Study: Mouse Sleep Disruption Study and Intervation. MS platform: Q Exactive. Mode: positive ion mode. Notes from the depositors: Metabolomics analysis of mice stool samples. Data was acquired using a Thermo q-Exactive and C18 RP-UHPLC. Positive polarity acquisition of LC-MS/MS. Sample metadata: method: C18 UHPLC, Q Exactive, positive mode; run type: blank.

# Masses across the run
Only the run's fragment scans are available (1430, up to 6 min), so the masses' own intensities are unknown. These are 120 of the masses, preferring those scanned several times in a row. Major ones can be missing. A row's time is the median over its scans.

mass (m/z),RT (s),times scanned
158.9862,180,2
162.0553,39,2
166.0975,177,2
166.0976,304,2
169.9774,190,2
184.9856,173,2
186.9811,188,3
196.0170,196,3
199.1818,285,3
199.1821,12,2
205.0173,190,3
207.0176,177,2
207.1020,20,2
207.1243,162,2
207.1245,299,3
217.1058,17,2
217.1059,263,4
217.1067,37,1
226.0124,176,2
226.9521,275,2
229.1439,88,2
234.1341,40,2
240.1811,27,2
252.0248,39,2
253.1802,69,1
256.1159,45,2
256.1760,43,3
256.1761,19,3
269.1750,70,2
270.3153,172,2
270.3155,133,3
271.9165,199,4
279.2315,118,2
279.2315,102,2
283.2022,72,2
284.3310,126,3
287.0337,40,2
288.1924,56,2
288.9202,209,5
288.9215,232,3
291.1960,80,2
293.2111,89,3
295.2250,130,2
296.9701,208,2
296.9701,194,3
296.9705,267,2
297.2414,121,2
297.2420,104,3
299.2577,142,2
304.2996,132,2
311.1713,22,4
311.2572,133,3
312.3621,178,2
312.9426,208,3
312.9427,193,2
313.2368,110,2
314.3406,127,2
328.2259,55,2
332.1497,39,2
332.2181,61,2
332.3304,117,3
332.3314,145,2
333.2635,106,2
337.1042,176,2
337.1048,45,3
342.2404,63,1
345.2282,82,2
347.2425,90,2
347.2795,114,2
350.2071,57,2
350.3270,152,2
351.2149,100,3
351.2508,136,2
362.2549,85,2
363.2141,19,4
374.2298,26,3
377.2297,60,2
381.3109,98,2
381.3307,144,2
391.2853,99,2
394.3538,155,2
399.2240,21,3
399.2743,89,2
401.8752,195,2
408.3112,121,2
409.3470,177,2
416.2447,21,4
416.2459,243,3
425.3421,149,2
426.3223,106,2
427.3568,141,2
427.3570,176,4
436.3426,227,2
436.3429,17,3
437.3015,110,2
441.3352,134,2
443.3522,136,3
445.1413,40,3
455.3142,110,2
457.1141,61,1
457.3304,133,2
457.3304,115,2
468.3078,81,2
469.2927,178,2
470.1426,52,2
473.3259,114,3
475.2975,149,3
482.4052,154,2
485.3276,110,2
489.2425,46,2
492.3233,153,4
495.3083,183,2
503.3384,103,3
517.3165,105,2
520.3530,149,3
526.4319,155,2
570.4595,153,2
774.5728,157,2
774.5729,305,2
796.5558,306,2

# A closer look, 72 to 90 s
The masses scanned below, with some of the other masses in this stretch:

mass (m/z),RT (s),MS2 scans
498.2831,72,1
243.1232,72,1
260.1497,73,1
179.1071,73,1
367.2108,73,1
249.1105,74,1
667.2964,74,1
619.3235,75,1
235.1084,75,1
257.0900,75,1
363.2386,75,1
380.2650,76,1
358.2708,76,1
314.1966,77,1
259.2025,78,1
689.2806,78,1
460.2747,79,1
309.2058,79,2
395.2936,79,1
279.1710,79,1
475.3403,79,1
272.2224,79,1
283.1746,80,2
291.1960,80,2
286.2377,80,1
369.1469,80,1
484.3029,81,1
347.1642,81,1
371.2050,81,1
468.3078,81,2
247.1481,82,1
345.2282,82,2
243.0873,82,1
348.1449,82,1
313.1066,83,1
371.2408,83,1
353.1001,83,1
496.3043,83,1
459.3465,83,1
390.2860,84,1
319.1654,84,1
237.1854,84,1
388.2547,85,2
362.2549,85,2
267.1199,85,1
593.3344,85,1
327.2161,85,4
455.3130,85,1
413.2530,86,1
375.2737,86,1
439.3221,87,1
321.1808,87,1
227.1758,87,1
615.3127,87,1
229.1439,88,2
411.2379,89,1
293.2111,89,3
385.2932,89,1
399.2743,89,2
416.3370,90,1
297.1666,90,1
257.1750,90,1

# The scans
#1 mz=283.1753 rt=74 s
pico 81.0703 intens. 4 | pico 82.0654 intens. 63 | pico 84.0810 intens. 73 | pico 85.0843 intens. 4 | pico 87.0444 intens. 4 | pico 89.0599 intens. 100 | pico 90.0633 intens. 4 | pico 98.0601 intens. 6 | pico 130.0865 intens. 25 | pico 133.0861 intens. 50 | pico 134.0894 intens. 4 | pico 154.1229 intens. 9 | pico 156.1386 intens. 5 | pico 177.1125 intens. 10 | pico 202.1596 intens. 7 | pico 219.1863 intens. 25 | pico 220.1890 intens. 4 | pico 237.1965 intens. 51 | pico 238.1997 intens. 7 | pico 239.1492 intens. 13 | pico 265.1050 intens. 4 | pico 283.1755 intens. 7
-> Fragments with one fitting formula: 89.0599 C4H9O2+, 84.0810 C5H10N+, 82.0654 C5H8N+. Possible markers: 89.0599 (polyethylene glycol unit), 84.0810 (lysine or pipecolate immonium).

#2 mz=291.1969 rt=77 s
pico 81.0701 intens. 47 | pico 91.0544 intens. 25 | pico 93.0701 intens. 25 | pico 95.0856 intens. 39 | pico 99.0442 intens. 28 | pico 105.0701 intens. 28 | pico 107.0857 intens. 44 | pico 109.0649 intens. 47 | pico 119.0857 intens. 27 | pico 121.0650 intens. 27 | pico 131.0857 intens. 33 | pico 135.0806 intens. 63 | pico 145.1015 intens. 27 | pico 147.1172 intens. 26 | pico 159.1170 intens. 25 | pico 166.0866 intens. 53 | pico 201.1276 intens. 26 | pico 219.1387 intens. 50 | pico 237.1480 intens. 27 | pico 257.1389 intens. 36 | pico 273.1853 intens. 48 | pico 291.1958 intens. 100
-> Tentative composition C18H27O3+.
Fragment ions: 81.0701: C6H9+ | 91.0544: C7H7+ | 93.0701: C7H9+ | 95.0856: C7H11+ | 99.0442: C5H7O2+ | 105.0701: C8H9+ | 107.0857: C8H11+ | 109.0649: C7H9O+ | 119.0857: C9H11+ | 121.0650: C8H9O+ | 131.0857: C10H11+ | 135.0806: C9H11O+ | 145.1015: C11H13+ | 147.1172: C11H15+ | 159.1170: C12H15+ | 201.1276: C14H17O+ (C4H10O2 lost) | 219.1387: C14H19O2+ (C4H8O lost) | 237.1480: C14H21O3+ (C4H6 lost) | 273.1853: C18H25O2+ (H2O lost) | 291.1958: C18H27O3+ precursor

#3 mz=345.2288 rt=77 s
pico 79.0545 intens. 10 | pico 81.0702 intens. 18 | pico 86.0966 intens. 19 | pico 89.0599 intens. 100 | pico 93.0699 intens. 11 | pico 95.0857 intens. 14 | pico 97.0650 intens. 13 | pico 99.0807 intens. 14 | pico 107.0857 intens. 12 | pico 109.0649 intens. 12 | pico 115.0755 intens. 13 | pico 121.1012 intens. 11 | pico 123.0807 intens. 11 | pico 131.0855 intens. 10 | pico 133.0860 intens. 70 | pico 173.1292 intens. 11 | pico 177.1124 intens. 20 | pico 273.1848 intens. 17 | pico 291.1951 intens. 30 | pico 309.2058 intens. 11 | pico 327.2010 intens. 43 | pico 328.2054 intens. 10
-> Fragments with one fitting formula: 131.0855 C10H11+, 121.1012 C9H13+, 107.0857 C8H11+, 95.0857 C7H11+, 93.0699 C7H9+, 89.0599 C4H9O2+, 86.0966 C5H12N+, 81.0702 C6H9+, 79.0545 C6H7+. Possible markers: 89.0599 (polyethylene glycol unit), 86.0966 (leucine or isoleucine immonium).

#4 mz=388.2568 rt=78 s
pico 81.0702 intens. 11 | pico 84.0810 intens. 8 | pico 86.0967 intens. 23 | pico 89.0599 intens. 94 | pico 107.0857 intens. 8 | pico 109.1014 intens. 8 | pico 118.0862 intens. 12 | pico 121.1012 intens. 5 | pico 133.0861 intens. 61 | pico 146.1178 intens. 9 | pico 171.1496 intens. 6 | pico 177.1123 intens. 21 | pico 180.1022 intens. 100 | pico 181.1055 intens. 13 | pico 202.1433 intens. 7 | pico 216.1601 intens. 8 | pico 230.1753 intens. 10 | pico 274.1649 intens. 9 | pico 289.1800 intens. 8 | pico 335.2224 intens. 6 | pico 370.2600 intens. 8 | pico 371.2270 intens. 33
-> Ion C20H35N3NaO3+, likely [M+Na]+ of C20H35N3O3; structure open.
Fragment ions: 81.0702: C6H9+ | 84.0810: C5H10N+ | 86.0967: C5H12N+ | 107.0857: C8H11+ | 109.1014: C8H13+ | 118.0862: C5H12NO2+ | 121.1012: C9H13+ | 146.1178: C7H16NO2+ | 171.1496: C9H19N2O+ | 180.1022: C10H14NO2+ | 202.1433: C10H20NO3+ | 216.1601: C11H22NO3+ | 230.1753: C12H24NO3+ | 289.1800: C18H25O3+

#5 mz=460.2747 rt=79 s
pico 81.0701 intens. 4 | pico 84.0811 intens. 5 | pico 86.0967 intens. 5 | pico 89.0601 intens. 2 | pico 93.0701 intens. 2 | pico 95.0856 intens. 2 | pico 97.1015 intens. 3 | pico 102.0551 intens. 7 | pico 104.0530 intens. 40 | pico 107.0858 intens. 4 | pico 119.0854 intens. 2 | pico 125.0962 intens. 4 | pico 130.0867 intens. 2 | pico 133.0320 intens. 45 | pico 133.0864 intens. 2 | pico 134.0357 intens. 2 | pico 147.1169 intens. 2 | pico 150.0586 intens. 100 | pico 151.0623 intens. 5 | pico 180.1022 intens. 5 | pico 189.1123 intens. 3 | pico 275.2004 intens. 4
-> Tentative composition C20H38N5O7+. This scan alone may not settle the call. Much of the strong signal is not assigned to this ion.

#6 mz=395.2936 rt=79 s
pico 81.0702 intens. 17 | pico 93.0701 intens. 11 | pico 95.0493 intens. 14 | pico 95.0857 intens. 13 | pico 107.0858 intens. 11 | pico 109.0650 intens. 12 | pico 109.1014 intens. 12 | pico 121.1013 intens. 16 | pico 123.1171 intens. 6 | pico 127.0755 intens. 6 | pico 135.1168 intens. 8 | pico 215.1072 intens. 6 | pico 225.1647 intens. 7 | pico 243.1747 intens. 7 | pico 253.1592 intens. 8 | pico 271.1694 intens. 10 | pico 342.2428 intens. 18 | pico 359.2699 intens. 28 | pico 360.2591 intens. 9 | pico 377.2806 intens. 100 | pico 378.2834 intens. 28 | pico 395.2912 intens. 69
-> Ion C22H39N2O4+, likely [M+H]+ of C22H38N2O4; structure open.
Fragment ions: 81.0702: C6H9+ | 93.0701: C7H9+ | 95.0493: C6H7O+ | 95.0857: C7H11+ | 107.0858: C8H11+ | 109.0650: C7H9O+ | 109.1014: C8H13+ | 121.1013: C9H13+ | 123.1171: C9H15+ | 127.0755: C7H11O2+ | 135.1168: C10H15+ | 215.1072: C14H15O2+ | 342.2428: C22H32NO2+ (2 H2O + NH3 lost) | 359.2699: C22H35N2O2+ (2 H2O lost) | 377.2806: C22H37N2O3+ (H2O lost) | 395.2912: C22H39N2O4+ precursor

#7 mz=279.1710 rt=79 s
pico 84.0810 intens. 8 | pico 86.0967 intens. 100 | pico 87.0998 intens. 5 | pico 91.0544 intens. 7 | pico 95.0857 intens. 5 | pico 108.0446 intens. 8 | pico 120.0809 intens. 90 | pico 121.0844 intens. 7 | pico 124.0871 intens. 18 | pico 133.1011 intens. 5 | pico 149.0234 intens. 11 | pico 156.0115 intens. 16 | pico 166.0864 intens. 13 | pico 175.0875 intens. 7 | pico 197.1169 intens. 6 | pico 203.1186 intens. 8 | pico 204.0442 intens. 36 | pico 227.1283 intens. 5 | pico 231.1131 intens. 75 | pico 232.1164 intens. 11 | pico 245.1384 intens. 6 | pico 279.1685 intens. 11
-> Tentatively H-Leu-Phe-OH, CC(C)CC(N)C(=O)NC(Cc1ccccc1)C(=O)O or a related isomer (C15H22N2O3, [M+H]+).
Fragment ions: 84.0810: C5H10N+ | 86.0967: C5H12N+ | 91.0544: C7H7+ | 95.0857: C7H11+ | 108.0446: C6H6NO+ | 120.0809: C8H10N+ | 133.1011: C10H13+ | 149.0234: C8H5O3+ | 166.0864: C9H12NO2+ | 175.0875: C10H11N2O+ | 197.1169: C11H17O3+ (C4H6N2 lost) | 203.1186: C12H15N2O+ (C3H8O2 lost) | 231.1131: C13H15N2O2+ | 279.1685: C15H23N2O3+ precursor
Possible structures for C15H22N2O3 [M+H]+ (probability): H-Leu-Phe-OH, CC(C)CC(N)C(=O)NC(Cc1ccccc1)C(=O)O: 12% | other: 88%

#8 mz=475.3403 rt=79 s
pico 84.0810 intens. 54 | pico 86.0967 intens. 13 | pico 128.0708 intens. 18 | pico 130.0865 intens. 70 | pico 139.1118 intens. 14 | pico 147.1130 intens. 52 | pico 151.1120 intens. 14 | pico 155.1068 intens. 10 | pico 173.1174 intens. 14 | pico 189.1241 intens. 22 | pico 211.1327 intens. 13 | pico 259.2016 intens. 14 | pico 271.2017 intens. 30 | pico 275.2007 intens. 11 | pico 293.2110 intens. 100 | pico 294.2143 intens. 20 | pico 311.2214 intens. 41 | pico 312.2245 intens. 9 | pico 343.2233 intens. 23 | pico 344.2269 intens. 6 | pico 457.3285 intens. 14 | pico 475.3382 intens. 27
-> Tentative composition C24H47N2O7+.
Fragment ions: 84.0810: C5H10N+ | 86.0967: C5H12N+ | 128.0708: C6H10NO2+ | 130.0865: C6H12NO2+ | 139.1118: C9H15O+ | 147.1130: C6H15N2O2+ | 151.1120: C10H15O+ | 155.1068: C9H15O2+ | 173.1174: C9H17O3+ | 189.1241: C8H17N2O3+ | 211.1327: C12H19O3+ | 259.2016: C13H27N2O3+ | 271.2017: C14H27N2O3+ | 311.2214: C18H31O4+ | 343.2233: C17H31N2O5+ | 457.3285: C24H45N2O6+ (H2O lost) | 475.3382: C24H47N2O7+ precursor

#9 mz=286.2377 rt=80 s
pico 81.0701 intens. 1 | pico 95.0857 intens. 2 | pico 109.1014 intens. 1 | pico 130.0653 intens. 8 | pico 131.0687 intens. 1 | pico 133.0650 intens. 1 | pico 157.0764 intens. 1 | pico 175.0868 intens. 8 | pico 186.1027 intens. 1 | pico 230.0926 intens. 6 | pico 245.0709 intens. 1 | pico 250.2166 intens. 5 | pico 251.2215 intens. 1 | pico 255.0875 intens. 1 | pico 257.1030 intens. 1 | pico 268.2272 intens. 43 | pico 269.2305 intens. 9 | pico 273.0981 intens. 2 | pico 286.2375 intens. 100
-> Precursor loses H2O to 268.2272, 2 H2O to 250.2166. Candidate ion formulas, none certain: C16H32NO3+ 0.92. The first would be C16H31NO3 as [M+H]+. Assuming C16H32NO3+: peaks explained: 268.2272 C16H30NO2+, 250.2166 C16H28NO+.

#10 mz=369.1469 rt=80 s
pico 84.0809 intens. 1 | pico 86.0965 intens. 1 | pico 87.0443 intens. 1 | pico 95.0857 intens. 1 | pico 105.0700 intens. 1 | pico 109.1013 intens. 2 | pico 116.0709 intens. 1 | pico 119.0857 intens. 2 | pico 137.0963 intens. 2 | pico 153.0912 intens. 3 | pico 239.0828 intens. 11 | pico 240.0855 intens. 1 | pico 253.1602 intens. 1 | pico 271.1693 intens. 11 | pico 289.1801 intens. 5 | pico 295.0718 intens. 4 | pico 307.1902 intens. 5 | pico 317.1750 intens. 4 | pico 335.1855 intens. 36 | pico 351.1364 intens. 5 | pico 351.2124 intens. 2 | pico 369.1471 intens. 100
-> Precursor loses H2O to 351.1364, HPO3 to 289.1801, H3PO4 to 271.1693. Fragments with one fitting formula: 119.0857 C9H11+, 109.1013 C8H13+.

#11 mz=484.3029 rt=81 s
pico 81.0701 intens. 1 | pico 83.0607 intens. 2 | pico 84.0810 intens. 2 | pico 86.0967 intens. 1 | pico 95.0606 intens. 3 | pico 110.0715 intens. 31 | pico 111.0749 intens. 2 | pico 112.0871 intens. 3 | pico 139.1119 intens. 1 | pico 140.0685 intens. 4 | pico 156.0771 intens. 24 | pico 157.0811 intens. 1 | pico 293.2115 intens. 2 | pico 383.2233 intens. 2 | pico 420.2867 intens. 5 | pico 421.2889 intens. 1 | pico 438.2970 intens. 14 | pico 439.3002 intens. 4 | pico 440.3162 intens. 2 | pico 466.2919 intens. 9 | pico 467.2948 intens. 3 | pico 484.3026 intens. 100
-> Tentative composition C24H42N3O7+. This scan alone may not settle the call.
Fragment ions: 81.0701: C6H9+ | 83.0607: C4H7N2+ | 84.0810: C5H10N+ | 95.0606: C5H7N2+ | 110.0715: C5H8N3+ | 112.0871: C5H10N3+ | 139.1119: C9H15O+ | 156.0771: C6H10N3O2+ | 293.2115: C18H29O3+ | 420.2867: C23H38N3O4+ (CH2O2 + H2O lost) | 438.2970: C23H40N3O5+ (CH2O2 lost) | 466.2919: C24H40N3O6+ (H2O lost) | 484.3026: C24H42N3O7+ precursor

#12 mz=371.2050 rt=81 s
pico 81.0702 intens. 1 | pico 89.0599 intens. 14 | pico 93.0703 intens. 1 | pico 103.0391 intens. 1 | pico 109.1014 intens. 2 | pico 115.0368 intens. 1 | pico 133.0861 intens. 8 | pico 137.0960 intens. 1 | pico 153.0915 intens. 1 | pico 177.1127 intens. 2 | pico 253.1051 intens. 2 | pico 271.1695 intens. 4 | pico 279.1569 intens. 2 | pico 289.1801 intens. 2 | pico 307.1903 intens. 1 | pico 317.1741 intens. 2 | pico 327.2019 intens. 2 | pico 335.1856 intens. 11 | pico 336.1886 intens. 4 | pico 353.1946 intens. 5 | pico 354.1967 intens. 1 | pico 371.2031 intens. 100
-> Precursor loses H2O to 353.1946, 2 H2O to 335.1856, 3 H2O to 317.1741, CH2O2 + H2O to 307.1903. Candidate ion formulas, none certain: C19H31O7+ 0.85. Assuming C19H31O7+: assigned product ions: 353.1946 C19H29O6+, 335.1856 C19H27O5+, 317.1741 C19H25O4+, 307.1903 C18H27O4+, 289.1801 C18H25O3+, 271.1695 C18H23O2+, 177.1127 C8H17O4+, 153.0915 C9H13O2+, 137.0960 C9H13O+, 133.0861 C6H13O3+, 109.1014 C8H13+, 103.0391 C4H7O3+, 93.0703 C7H9+, 89.0599 C4H9O2+, 81.0702 C6H9+.

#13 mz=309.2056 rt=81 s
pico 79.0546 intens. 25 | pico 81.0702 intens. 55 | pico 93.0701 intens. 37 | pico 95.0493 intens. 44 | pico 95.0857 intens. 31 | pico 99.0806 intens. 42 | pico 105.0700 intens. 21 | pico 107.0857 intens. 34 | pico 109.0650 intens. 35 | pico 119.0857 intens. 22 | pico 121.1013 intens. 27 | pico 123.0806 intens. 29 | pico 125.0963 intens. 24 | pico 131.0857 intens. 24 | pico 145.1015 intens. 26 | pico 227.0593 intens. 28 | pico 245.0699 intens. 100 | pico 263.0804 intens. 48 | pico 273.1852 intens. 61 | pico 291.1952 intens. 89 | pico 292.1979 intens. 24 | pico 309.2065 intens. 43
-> Ion formula C18H29O4+; adduct and structure open.
Fragment ions: 79.0546: C6H7+ | 81.0702: C6H9+ | 93.0701: C7H9+ | 95.0493: C6H7O+ | 95.0857: C7H11+ | 99.0806: C6H11O+ | 105.0700: C8H9+ | 107.0857: C8H11+ | 109.0650: C7H9O+ | 119.0857: C9H11+ | 121.1013: C9H13+ | 123.0806: C8H11O+ | 125.0963: C8H13O+ | 131.0857: C10H11+ | 145.1015: C11H13+ | 273.1852: C18H25O2+ (2 H2O lost) | 291.1952: C18H27O3+ (H2O lost) | 309.2065: C18H29O4+ precursor

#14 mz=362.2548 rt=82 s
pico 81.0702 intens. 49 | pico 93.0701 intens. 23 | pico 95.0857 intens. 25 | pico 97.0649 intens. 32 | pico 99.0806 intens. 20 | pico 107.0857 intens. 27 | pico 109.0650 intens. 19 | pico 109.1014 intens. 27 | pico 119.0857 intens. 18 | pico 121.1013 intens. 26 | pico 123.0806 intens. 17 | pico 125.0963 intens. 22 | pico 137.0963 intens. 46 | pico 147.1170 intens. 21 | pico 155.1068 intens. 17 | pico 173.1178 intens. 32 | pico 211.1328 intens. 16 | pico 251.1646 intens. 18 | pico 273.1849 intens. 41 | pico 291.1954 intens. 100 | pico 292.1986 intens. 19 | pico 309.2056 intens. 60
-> Ion C18H36NO6+, likely [M+NH4]+ of C18H32O6; structure open.
Fragment ions: 81.0702: C6H9+ | 93.0701: C7H9+ | 95.0857: C7H11+ | 97.0649: C6H9O+ | 99.0806: C6H11O+ | 107.0857: C8H11+ | 109.0650: C7H9O+ | 109.1014: C8H13+ | 119.0857: C9H11+ | 121.1013: C9H13+ | 123.0806: C8H11O+ | 125.0963: C8H13O+ | 137.0963: C9H13O+ | 147.1170: C11H15+ | 155.1068: C9H15O2+ | 173.1178: C9H17O3+ | 251.1646: C15H23O3+ | 273.1849: C18H25O2+ | 291.1954: C18H27O3+ | 309.2056: C18H29O4+ (2 H2O + NH3 lost)
Possible structures for C18H32O6 [M+NH4]+ (probability): delta14-10-PhytoF, CCC(O)C=CC1OC(C(O)CCCCCCCC(=O)O)CC1O: 13% | delta14-9-PhytoF, CCC(O)C=CC(O)C1CC(O)C(CCCCCCCC(=O)O)O1: 9% | delta10-13-PhytoF, CCC1OC(C(O)C=CC(O)CCCCCCCC(=O)O)CC1O: 4% | FA 18:2+4O, CCC(O)C1CC(O)C(C=CC(O)CCCCCCCC(=O)O)O1: 4% | other: 70%

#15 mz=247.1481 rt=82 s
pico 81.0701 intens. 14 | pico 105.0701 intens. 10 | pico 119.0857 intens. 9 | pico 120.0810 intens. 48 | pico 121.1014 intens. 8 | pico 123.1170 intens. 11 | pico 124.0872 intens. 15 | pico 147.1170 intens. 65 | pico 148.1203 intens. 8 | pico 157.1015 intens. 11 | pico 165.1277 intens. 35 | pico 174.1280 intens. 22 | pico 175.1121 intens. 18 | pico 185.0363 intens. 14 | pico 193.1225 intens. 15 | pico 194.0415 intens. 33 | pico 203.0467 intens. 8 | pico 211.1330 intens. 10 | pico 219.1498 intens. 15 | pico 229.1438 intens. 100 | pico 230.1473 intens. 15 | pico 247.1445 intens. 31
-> Fragments with one fitting formula: 123.1170 C9H15+, 81.0701 C6H9+.

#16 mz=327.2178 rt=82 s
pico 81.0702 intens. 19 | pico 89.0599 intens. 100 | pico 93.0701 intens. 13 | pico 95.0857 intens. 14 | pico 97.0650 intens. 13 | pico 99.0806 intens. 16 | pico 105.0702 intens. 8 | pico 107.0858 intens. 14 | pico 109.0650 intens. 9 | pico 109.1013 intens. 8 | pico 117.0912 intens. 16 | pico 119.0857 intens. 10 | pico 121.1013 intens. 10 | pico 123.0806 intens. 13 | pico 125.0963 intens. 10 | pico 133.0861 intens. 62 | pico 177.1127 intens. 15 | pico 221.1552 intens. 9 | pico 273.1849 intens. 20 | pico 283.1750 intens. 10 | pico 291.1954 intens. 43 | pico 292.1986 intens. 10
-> Tentative composition C18H31O5+. Another ion of the same compound would help confirm this.
Fragment ions: 81.0702: C6H9+ | 93.0701: C7H9+ | 95.0857: C7H11+ | 97.0650: C6H9O+ | 99.0806: C6H11O+ | 105.0702: C8H9+ | 107.0858: C8H11+ | 109.0650: C7H9O+ | 109.1013: C8H13+ | 117.0912: C6H13O2+ | 119.0857: C9H11+ | 121.1013: C9H13+ | 123.0806: C8H11O+ | 125.0963: C8H13O+ | 221.1552: C14H21O2+ | 273.1849: C18H25O2+ (3 H2O lost) | 291.1954: C18H27O3+ (2 H2O lost)

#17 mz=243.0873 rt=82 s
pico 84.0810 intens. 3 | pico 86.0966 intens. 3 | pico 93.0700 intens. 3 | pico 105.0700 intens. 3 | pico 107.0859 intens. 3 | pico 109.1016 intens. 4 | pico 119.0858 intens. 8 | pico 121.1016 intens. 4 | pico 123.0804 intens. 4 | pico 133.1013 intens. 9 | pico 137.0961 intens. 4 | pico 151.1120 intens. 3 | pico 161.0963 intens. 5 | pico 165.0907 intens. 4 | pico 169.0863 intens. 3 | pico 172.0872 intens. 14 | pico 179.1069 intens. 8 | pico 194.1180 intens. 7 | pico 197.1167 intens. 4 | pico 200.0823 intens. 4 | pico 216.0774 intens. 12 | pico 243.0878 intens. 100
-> Tentatively lumichrome, Cc1cc2nc3[nH]c(=O)[nH]c(=O)c3nc2cc1C (C12H10N4O2, [M+H]+).

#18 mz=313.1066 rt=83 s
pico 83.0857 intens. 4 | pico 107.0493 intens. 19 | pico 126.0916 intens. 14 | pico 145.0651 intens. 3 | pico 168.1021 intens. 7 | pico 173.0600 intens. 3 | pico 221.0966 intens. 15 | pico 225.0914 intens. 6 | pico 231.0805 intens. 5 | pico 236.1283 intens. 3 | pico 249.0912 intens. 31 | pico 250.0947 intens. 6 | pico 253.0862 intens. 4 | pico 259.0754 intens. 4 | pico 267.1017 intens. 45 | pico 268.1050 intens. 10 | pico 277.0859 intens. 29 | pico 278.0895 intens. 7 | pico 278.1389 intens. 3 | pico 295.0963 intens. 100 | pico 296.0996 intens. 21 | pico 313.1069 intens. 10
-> Ion C18H17O5+, likely [M+H]+ of C18H16O5; structure open.
Fragment ions: 83.0857: C6H11+ | 107.0493: C7H7O+ | 221.0966: C16H13O+ (C2H4O4 lost) | 225.0914: C15H13O2+ (C3H4O3 lost) | 231.0805: C17H11O+ | 249.0912: C17H13O2+ (CH2O2 + H2O lost) | 267.1017: C17H15O3+ (CH2O2 lost) | 277.0859: C18H13O3+ (2 H2O lost) | 295.0963: C18H15O4+ (H2O lost) | 313.1069: C18H17O5+ precursor

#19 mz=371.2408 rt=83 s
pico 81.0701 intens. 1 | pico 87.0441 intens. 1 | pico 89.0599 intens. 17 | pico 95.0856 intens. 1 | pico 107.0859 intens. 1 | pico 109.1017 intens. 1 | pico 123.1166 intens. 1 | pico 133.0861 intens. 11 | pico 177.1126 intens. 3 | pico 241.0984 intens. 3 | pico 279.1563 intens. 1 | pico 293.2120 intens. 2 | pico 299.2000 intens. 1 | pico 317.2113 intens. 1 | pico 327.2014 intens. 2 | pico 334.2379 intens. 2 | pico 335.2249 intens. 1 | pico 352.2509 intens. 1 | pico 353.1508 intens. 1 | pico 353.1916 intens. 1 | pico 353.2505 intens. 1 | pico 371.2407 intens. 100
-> Fragments with one fitting formula: 123.1166 C9H15+, 109.1017 C8H13+, 107.0859 C8H11+, 95.0856 C7H11+, 89.0599 C4H9O2+, 87.0441 C4H7O2+, 81.0701 C6H9+. Possible markers: 89.0599 (polyethylene glycol unit).

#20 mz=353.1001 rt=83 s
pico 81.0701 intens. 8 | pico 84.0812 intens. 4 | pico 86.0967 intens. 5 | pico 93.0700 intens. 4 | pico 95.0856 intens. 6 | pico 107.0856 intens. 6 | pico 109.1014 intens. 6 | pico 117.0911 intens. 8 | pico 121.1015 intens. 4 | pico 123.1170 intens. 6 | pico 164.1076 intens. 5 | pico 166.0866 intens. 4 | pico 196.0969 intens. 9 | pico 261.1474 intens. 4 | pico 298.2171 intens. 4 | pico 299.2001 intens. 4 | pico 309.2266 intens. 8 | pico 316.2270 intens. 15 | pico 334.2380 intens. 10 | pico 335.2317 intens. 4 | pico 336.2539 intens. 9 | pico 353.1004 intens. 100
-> Fragments with one fitting formula: 123.1170 C9H15+, 121.1015 C9H13+, 109.1014 C8H13+, 107.0856 C8H11+, 95.0856 C7H11+, 93.0700 C7H9+, 86.0967 C5H12N+, 84.0812 C5H10N+, 81.0701 C6H9+. Possible markers: 86.0967 (leucine or isoleucine immonium), 84.0812 (lysine or pipecolate immonium).

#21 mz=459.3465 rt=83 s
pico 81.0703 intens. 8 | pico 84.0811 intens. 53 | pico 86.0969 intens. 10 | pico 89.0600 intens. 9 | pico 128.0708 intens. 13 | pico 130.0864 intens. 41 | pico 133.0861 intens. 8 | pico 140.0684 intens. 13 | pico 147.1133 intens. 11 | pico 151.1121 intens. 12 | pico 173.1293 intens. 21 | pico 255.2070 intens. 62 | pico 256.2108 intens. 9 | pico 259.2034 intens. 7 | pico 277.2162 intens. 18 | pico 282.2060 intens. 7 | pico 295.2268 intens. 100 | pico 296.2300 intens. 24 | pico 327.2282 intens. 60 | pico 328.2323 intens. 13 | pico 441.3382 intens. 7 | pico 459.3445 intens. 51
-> Fragments with one fitting formula: 89.0600 C4H9O2+, 86.0969 C5H12N+, 84.0811 C5H10N+, 81.0703 C6H9+. Possible markers: 84.0811 (lysine or pipecolate immonium).

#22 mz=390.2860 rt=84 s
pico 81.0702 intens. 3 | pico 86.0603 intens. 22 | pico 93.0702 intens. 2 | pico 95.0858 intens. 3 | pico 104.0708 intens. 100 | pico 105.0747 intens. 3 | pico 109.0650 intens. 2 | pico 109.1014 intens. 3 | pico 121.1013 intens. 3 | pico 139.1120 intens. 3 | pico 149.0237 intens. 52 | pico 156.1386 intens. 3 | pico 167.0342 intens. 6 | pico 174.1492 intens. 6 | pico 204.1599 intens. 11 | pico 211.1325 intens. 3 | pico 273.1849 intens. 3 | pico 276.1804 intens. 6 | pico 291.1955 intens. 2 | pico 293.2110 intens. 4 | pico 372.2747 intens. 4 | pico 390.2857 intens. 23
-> Fragments with one fitting formula: 104.0708 C4H10NO2+, 86.0603 C4H8NO+.

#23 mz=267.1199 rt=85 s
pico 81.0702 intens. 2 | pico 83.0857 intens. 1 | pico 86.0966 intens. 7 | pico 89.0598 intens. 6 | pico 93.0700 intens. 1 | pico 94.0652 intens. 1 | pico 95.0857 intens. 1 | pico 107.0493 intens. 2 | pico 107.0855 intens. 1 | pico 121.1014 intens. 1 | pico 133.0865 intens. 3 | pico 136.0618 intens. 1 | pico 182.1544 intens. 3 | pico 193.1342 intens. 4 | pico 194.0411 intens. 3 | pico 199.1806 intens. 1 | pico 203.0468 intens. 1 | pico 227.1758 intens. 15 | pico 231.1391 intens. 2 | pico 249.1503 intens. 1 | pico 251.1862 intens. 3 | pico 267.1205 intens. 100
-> Fragments with one fitting formula: 133.0865 C6H13O3+, 121.1014 C9H13+, 107.0855 C8H11+, 95.0857 C7H11+, 94.0652 C6H8N+, 93.0700 C7H9+, 89.0598 C4H9O2+, 86.0966 C5H12N+, 83.0857 C6H11+, 81.0702 C6H9+. Possible markers: 133.0865 (polyethylene glycol unit), 89.0598 (polyethylene glycol unit), 86.0966 (leucine or isoleucine immonium).

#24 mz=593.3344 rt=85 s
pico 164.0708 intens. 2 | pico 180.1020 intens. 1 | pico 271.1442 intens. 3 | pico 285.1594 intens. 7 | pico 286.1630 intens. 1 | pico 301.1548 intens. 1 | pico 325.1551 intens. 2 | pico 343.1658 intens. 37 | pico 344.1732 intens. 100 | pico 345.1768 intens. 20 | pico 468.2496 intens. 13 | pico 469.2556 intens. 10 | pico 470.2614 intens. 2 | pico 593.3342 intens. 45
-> Ion C33H45N4O6+, likely [M+H]+ of C33H44N4O6; structure open. Class: Tetrapyrroles and derivatives.
Fragment ions: 285.1594: C17H21N2O2+ | 343.1658: C19H23N2O4+ | 344.1732: C19H24N2O4+• | 468.2496: C26H34N3O5+ | 593.3342: C33H45N4O6+ precursor
Possible structures for C33H44N4O6 [M+H]+ (probability): CCC1=C(C)C(Cc2[nH]c(C=C3N=C(CC4NC(=O)C(C)C4CC)C(C)=C3CCC(=O)O)c(CCC(=O)O)c2C)NC1=O (in silico): 16% | other: 84%

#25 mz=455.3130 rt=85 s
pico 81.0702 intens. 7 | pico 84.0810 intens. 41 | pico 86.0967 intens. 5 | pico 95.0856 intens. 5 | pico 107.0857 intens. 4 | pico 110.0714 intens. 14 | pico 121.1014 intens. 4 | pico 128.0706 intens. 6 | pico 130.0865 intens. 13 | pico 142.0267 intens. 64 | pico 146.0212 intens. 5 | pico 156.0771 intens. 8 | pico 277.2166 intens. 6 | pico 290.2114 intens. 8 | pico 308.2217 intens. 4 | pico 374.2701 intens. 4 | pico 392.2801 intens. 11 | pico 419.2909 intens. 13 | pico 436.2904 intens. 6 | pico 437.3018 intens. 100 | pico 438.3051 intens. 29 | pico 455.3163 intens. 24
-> Precursor loses H2O to 437.3018, 2 H2O to 419.2909. Fragments with one fitting formula: 95.0856 C7H11+, 86.0967 C5H12N+, 84.0810 C5H10N+, 81.0702 C6H9+. Possible markers: 84.0810 (lysine or pipecolate immonium).

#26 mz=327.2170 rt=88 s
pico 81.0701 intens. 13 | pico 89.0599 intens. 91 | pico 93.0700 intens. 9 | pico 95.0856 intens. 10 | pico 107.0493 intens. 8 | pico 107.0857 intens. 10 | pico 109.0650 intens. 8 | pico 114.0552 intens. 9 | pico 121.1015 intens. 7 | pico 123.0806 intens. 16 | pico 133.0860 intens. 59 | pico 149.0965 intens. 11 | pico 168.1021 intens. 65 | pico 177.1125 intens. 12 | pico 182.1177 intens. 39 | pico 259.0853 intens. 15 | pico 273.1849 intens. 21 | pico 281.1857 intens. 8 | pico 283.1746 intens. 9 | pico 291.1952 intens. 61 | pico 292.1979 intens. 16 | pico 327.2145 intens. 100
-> Ion C18H31O5+, likely [M+H]+ of C18H30O5; structure open. This scan alone may not settle the call.
Fragment ions: 81.0701: C6H9+ | 93.0700: C7H9+ | 95.0856: C7H11+ | 107.0493: C7H7O+ | 107.0857: C8H11+ | 109.0650: C7H9O+ | 121.1015: C9H13+ | 123.0806: C8H11O+ | 149.0965: C10H13O+ | 273.1849: C18H25O2+ (3 H2O lost) | 291.1952: C18H27O3+ (2 H2O lost) | 327.2145: C18H31O5+ precursor

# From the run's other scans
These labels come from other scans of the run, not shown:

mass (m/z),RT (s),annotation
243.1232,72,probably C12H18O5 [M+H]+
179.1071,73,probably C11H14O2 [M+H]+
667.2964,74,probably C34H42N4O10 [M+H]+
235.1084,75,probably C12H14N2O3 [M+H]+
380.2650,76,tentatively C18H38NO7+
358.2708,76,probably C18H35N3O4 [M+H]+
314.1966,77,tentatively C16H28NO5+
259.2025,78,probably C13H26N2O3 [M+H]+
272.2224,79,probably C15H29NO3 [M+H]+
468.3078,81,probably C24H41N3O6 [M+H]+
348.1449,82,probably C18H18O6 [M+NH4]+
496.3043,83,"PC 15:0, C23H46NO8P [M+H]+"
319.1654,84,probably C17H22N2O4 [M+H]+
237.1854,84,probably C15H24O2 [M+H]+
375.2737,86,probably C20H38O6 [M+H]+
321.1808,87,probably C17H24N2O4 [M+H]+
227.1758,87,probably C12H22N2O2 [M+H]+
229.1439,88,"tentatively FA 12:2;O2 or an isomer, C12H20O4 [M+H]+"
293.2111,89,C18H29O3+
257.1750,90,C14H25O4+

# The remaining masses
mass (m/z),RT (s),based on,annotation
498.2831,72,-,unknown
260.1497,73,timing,probably [M+NH4]+ of the molecule that gives 243.1232 (C12H18O5)
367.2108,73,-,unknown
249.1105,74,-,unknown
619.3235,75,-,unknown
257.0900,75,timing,probably [M+Na]+ of the molecule that gives 235.1084 (C12H14N2O3)
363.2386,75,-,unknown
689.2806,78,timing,probably [M+Na]+ of the molecule that gives 667.2964 (C34H42N4O10)
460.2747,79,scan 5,tentatively C20H38N5O7+ (the spectrum may be mixed)
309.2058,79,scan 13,C18H29O4+
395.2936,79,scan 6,probably C22H38N2O4 [M+H]+
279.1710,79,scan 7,"tentatively H-Leu-Phe-OH or an isomer, C15H22N2O3 [M+H]+"
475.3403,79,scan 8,tentatively C24H47N2O7+
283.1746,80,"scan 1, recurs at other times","unknown (perhaps background, or a peak's tail)"
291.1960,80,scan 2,tentatively C18H27O3+
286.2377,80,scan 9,unknown
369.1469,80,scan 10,unknown
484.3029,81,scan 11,tentatively C24H42N3O7+
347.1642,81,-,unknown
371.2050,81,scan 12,unknown
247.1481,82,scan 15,unknown
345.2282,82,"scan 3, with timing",probably [M+H]+ of the molecule that gives 362.2549 (C18H32O6)
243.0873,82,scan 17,"tentatively lumichrome, C12H10N4O2 [M+H]+"
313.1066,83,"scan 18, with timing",probably [M+H-H2O]+ of the molecule that gives 348.1449 (C18H18O6)
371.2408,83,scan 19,unknown
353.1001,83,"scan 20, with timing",probably [M+Na]+ of the molecule that gives 348.1449 (C18H18O6)
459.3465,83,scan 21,unknown
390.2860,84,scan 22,unknown
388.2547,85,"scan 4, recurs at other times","probably C20H35N3O3 [M+Na]+ (perhaps background, or a peak's tail)"
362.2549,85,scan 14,probably C18H32O6 [M+NH4]+
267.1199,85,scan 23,unknown
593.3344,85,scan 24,probably C33H44N4O6 [M+H]+
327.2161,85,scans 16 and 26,probably C18H30O5 [M+H]+
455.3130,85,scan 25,unknown
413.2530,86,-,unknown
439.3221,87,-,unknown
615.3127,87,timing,probably [M+Na]+ of the molecule that gives 593.3344 (C33H44N4O6)
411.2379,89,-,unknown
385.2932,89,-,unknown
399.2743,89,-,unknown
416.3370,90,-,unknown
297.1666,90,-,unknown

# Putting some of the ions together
- At 72 s, 2 masses probably come from one molecule, C12H18O5: 243.1232 [M+H]+ and 260.1497 [M+NH4]+.
- At 74 s, 2 masses probably come from one molecule, C34H42N4O10: 667.2964 [M+H]+ and 689.2806 [M+Na]+.
- At 75 s, 2 masses probably come from one molecule, C12H14N2O3: 235.1084 [M+H]+ and 257.0900 [M+Na]+.
- At 82 s, 3 masses probably come from one molecule, C18H18O6: 348.1449 [M+NH4]+, 353.1001 [M+Na]+ and 313.1066 [M+H-H2O]+.
- At 85 s, 2 masses probably come from one molecule, C18H32O6: 362.2549 [M+NH4]+ and 345.2282 [M+H]+.
- At 85 s, 2 masses probably come from one molecule, C33H44N4O6: 593.3344 [M+H]+ and 615.3127 [M+Na]+.